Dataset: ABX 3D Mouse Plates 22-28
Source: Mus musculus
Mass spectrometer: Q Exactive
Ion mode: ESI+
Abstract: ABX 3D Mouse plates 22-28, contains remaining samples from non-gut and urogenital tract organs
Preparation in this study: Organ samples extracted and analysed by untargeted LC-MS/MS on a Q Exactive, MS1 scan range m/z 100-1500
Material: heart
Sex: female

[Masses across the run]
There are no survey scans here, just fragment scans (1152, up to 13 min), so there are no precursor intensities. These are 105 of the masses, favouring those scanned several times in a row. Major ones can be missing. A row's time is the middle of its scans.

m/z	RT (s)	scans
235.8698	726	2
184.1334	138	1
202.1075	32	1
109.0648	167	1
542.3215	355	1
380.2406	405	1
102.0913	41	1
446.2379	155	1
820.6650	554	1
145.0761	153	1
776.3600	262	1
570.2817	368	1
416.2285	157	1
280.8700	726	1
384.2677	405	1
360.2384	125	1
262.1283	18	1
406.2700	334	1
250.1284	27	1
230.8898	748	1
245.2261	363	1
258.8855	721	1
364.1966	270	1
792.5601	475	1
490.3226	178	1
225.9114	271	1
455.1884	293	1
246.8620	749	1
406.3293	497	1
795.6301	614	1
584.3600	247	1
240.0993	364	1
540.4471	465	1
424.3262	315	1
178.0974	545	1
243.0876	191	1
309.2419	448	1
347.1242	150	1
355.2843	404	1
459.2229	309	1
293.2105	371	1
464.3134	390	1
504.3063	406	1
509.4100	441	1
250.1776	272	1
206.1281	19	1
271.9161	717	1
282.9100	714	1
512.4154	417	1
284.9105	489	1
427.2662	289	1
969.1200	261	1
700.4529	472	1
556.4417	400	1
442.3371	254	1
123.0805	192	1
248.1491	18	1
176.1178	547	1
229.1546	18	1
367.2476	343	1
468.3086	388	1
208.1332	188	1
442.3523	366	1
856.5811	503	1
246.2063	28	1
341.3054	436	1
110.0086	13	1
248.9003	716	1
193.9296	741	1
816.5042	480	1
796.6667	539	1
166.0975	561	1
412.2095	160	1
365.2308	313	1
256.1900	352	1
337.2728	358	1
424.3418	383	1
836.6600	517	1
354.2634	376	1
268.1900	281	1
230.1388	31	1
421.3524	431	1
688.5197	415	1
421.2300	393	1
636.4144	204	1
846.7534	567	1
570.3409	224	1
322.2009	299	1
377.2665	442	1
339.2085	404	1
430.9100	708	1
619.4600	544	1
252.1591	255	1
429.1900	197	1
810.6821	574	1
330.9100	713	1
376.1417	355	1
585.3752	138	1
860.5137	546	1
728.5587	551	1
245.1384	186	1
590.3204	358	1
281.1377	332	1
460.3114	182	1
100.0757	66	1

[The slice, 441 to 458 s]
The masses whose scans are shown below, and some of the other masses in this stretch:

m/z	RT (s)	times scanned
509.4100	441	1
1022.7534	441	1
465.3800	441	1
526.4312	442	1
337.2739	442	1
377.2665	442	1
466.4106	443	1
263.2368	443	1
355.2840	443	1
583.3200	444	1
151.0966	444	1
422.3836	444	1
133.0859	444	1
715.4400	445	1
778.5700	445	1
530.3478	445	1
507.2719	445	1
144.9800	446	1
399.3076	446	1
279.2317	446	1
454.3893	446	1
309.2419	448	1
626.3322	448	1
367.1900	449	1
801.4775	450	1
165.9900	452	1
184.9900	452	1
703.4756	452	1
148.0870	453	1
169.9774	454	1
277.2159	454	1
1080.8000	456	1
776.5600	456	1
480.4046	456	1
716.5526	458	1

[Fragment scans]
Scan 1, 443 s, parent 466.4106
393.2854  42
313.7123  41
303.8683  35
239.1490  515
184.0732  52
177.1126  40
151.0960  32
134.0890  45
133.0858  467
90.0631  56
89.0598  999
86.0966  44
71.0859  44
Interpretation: Ion C25H56NO6+, likely [M+NH4]+ of C25H52O6; structure open. Confidence 0.87.
Annotated peaks:
71.0859 = C5H11+
239.1490 = C10H23O6+
Chance of each structure for C25H52O6 [M+NH4]+:
0.29 CCCCCCCCCCCCCCCOCCOCCOCCOCCOCCO
0.06 CCCCCCCCCCCCCC(C)OCCOCCOCCOCCOCCO (in silico)
0.65 not listed

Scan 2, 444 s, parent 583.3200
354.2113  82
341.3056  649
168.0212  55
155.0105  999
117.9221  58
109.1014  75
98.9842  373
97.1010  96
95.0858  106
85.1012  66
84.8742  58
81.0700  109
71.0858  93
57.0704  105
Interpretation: Small ions: 109.1014 C8H13+, 97.1010 C7H13+, 95.0858 C7H11+, 85.1012 C6H13+, 81.0700 C6H9+, 71.0858 C5H11+, 57.0704 C4H9+.

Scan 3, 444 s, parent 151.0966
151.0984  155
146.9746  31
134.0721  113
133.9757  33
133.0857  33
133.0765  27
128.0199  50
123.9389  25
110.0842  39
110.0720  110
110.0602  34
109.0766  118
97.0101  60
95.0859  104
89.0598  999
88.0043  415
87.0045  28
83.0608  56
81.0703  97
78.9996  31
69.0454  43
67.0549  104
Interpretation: [M+H]+ of C6H14O4, probably Triethylene glycol, OCCOCCOCCO. Confidence 0.81.
Annotated peaks:
67.0549 = C5H7+
89.0598 = C4H9O2+ loss of C2H6O2
Chance of each structure for C6H14O4 [M+H]+:
0.81 Triethylene glycol, OCCOCCOCCO
0.19 not listed

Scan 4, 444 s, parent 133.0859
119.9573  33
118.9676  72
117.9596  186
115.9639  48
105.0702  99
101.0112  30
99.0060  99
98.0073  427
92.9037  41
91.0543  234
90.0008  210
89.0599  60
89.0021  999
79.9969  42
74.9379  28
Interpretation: The ion is C6H13O3+. Possibly formed in the source. Some main peaks are unassigned, so the spectrum may be mixed.

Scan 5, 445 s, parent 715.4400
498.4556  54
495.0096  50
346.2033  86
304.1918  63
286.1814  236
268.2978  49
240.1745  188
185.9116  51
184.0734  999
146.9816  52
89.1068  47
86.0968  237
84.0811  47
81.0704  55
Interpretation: Small ions: 86.0968 C5H12N+, 81.0704 C6H9+.

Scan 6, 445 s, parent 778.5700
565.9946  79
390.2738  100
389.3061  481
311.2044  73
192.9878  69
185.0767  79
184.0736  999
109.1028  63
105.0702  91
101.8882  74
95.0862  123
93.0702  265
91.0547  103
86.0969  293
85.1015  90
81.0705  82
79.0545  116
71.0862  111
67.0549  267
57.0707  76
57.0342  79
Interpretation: Small ions: 105.0702 C8H9+, 95.0862 C7H11+, 93.0702 C7H9+, 91.0547 C7H7+, 86.0969 C5H12N+, 85.1015 C6H13+, 81.0705 C6H9+, 79.0545 C6H7+, 71.0862 C5H11+, 67.0549 C5H7+.

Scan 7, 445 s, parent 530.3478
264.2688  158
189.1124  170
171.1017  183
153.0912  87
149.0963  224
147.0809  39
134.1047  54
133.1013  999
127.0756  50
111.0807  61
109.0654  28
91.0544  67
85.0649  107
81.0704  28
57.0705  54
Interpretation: Ion C31H48NO6+, likely [M+NH4]+ of C31H44O6; structure open. Confidence 0.89.
Annotated peaks:
57.0705 = C4H9+
85.0649 = C5H9O+
91.0544 = C7H7+
111.0807 = C7H11O+
127.0756 = C7H11O2+
133.1013 = C10H13+
149.0963 = C10H13O+
153.0912 = C9H13O2+
171.1017 = C9H15O3+
189.1124 = C9H17O4+
264.2688 = C18H34N+

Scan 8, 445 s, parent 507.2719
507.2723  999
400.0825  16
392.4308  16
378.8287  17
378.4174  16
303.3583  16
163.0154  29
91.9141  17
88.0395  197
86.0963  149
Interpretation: Small ions: 88.0395 C3H6NO2+, 86.0963 C5H12N+. Often a marker: 86.0963 (leucine or isoleucine immonium); isomers are possible.

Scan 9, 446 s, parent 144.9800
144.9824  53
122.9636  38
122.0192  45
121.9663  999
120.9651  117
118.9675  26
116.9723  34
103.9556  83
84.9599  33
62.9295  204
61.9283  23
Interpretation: Likely inorganic or metal-containing ion. Confidence 0.80.

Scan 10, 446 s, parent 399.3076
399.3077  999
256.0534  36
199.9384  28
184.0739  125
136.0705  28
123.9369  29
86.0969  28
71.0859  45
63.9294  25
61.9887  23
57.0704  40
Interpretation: Small ions: 86.0969 C5H12N+, 71.0859 C5H11+, 57.0704 C4H9+.

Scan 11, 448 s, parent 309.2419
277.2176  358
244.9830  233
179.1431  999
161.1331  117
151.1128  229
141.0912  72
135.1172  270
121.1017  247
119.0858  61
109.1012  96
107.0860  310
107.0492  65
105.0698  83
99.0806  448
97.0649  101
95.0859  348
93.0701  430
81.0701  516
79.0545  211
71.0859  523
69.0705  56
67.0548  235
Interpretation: Tentatively the lipid FA 18:3;O methyl ester (C19H32O3, [M+H]+). Confidence 0.64.
Annotated peaks:
67.0548 = C5H7+
69.0705 = C5H9+
71.0859 = C5H11+
79.0545 = C6H7+
81.0701 = C6H9+
93.0701 = C7H9+
95.0859 = C7H11+
97.0649 = C6H9O+
99.0806 = C6H11O+
105.0698 = C8H9+
107.0492 = C7H7O+
107.0860 = C8H11+
109.1012 = C8H13+
119.0858 = C9H11+ loss of C10H22O3
121.1017 = C9H13+ loss of C10H20O3
135.1172 = C10H15+ loss of C9H18O3
141.0912 = C8H13O2+ loss of C11H20O
151.1128 = C10H15O+ loss of C9H18O2
161.1331 = C12H17+ loss of C7H16O3
179.1431 = C12H19O+ loss of C7H14O2

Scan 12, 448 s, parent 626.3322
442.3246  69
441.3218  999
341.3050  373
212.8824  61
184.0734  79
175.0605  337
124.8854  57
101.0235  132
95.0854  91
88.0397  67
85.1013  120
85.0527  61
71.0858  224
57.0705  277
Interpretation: Formula candidates: C35H48NO9+, score 0.61. Under C35H48NO9+: fragments: 341.3050 C21H41O3+, 175.0605 C7H11O5+, 101.0235 C4H5O3+, 95.0854 C7H11+, 88.0397 C3H6NO2+, 85.1013 C6H13+, 71.0858 C5H11+, 57.0705 C4H9+.

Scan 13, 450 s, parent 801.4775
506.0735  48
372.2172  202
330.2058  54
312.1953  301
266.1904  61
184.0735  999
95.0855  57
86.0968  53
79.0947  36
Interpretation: Small ions: 95.0855 C7H11+, 86.0968 C5H12N+.

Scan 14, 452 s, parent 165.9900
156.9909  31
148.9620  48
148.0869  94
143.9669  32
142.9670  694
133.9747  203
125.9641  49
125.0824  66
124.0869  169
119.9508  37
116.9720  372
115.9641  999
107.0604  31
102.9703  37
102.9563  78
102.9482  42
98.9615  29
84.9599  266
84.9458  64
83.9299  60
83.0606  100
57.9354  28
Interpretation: Likely inorganic or metal-containing ion. Confidence 0.80.

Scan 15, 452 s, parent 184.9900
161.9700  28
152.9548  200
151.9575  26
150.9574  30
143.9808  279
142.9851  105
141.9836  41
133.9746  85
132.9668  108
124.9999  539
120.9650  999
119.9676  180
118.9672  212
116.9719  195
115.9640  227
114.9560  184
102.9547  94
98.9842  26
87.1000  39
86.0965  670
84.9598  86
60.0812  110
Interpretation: Likely inorganic or metal-containing ion. Confidence 0.80.

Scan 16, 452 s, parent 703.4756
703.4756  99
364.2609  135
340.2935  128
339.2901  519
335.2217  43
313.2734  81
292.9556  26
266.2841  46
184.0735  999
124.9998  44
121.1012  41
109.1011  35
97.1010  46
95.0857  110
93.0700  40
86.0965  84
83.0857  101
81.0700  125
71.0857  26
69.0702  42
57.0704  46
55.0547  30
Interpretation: Small ions: 95.0857 C7H11+, 86.0965 C5H12N+, 83.0857 C6H11+, 81.0700 C6H9+.

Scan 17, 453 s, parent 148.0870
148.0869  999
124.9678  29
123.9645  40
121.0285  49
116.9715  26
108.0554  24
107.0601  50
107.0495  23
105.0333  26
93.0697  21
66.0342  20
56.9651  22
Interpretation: The ion is C8H10N3+.

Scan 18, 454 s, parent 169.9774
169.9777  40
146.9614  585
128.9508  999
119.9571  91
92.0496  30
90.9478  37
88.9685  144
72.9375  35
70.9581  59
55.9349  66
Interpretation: Likely inorganic or metal-containing ion. Confidence 0.80.

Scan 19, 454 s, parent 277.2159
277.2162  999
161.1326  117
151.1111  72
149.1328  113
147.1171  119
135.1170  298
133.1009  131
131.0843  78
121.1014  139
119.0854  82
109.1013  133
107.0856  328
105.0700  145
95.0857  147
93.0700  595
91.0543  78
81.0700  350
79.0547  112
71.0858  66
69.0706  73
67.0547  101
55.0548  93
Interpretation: Likely the lipid FA 18:3;O (C18H30O3, [M+H-H2O]+). Confidence 0.71.
Annotated peaks:
55.0548 = C4H7+
67.0547 = C5H7+
69.0706 = C5H9+
71.0858 = C5H11+
79.0547 = C6H7+ loss of C12H22O2
81.0700 = C6H9+ loss of C12H20O2
91.0543 = C7H7+ loss of C11H22O2
93.0700 = C7H9+ loss of C11H20O2
95.0857 = C7H11+ loss of C11H18O2
105.0700 = C8H9+ loss of C10H20O2
107.0856 = C8H11+ loss of C10H18O2
109.1013 = C8H13+ loss of C10H16O2
119.0854 = C9H11+ loss of C9H18O2
121.1014 = C9H13+ loss of C9H16O2
133.1009 = C10H13+ loss of C8H16O2
135.1170 = C10H15+ loss of C8H14O2
147.1171 = C11H15+ loss of C7H14O2
149.1328 = C11H17+ loss of C7H12O2
151.1111 = C10H15O+ loss of C8H14O
161.1326 = C12H17+ loss of C6H12O2
277.2162 = C18H29O2+ precursor

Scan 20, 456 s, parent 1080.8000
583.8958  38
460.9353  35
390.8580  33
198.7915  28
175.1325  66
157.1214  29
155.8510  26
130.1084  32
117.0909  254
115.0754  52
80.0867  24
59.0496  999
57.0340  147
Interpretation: [M+NH4]+ of C54H110O19; best candidate, uncertain: CC(O)COC(C)COC(C)COC(C)COC(C)COC(C)COC(C)COC(C)COC(C)COC(C)COC(C)COC(C)COC(C)COC(C)COC(C)COC(C)COC(C)COC(C)CO. Confidence 0.55.
Annotated peaks:
57.0340 = C3H5O+
59.0496 = C3H7O+
115.0754 = C6H11O2+
117.0909 = C6H13O2+
175.1325 = C9H19O3+
Chance of each structure for C54H110O19 [M+NH4]+:
0.55 CC(O)COC(C)COC(C)COC(C)COC(C)COC(C)COC(C)COC(C)COC(C)COC(C)COC(C)COC(C)COC(C)COC(C)COC(C)COC(C)COC(C)COC(C)CO
0.45 not listed

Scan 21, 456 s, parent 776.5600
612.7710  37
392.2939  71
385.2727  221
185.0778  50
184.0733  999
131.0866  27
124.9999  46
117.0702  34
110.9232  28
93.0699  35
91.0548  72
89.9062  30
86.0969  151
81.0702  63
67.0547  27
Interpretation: Tentative composition C45H79NO7P+. Confidence 0.85. Likely class: Glycerophospholipids.
Annotated peaks:
81.0702 = C6H9+
86.0969 = C5H12N+
91.0548 = C7H7+
124.9999 = C2H6O4P+
184.0733 = C5H15NO4P+

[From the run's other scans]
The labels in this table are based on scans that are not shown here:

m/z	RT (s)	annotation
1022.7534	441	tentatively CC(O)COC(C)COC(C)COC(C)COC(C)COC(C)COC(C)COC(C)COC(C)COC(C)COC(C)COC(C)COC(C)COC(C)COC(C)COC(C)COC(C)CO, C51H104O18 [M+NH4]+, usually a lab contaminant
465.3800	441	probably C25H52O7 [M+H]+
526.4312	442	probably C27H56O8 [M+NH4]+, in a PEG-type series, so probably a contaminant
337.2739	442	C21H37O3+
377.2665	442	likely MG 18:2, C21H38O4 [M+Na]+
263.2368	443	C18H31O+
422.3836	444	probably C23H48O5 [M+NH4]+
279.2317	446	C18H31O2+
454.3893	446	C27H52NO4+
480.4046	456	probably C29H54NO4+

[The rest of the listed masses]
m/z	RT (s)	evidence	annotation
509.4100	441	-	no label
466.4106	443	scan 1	probably C25H52O6 [M+NH4]+
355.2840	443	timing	probably [M+H]+ of the molecule that gives 377.2665 (likely MG 18:2)
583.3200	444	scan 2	no label
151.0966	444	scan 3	likely Triethylene glycol, C6H14O4 [M+H]+, usually a lab contaminant
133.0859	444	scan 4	probably C6H13O3+ (the spectrum may be mixed)
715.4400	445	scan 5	no label
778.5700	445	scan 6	no label
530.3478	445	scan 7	probably C31H44O6 [M+NH4]+
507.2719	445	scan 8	no label
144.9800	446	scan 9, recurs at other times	probably an inorganic or metal-containing ion (perhaps background, or a peak's tail)
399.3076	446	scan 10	no label
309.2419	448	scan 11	tentatively FA 18:3;O methyl ester, C19H32O3 [M+H]+
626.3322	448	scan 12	no label
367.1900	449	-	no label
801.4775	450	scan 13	no label
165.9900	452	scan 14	probably an inorganic or metal-containing ion
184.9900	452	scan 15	probably an inorganic or metal-containing ion
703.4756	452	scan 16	no label
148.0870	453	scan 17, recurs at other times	probably C8H10N3+ (perhaps background, or a peak's tail)
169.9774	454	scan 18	probably an inorganic or metal-containing ion
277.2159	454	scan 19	likely FA 18:3;O, C18H30O3 [M+H-H2O]+
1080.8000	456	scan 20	tentatively CC(O)COC(C)COC(C)COC(C)COC(C)COC(C)COC(C)COC(C)COC(C)COC(C)COC(C)COC(C)COC(C)COC(C)COC(C)COC(C)COC(C)COC(C)CO, C54H110O19 [M+NH4]+, usually a lab contaminant
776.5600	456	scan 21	tentatively C45H79NO7P+
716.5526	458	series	likely a PEG-type polymer or detergent, one of a series 44.026 Da apart in neutral mass

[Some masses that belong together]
- At 442 s, 2 masses probably come from one molecule, likely MG 18:2 (C21H38O4): 377.2665 [M+Na]+ and 355.2840 [M+H]+.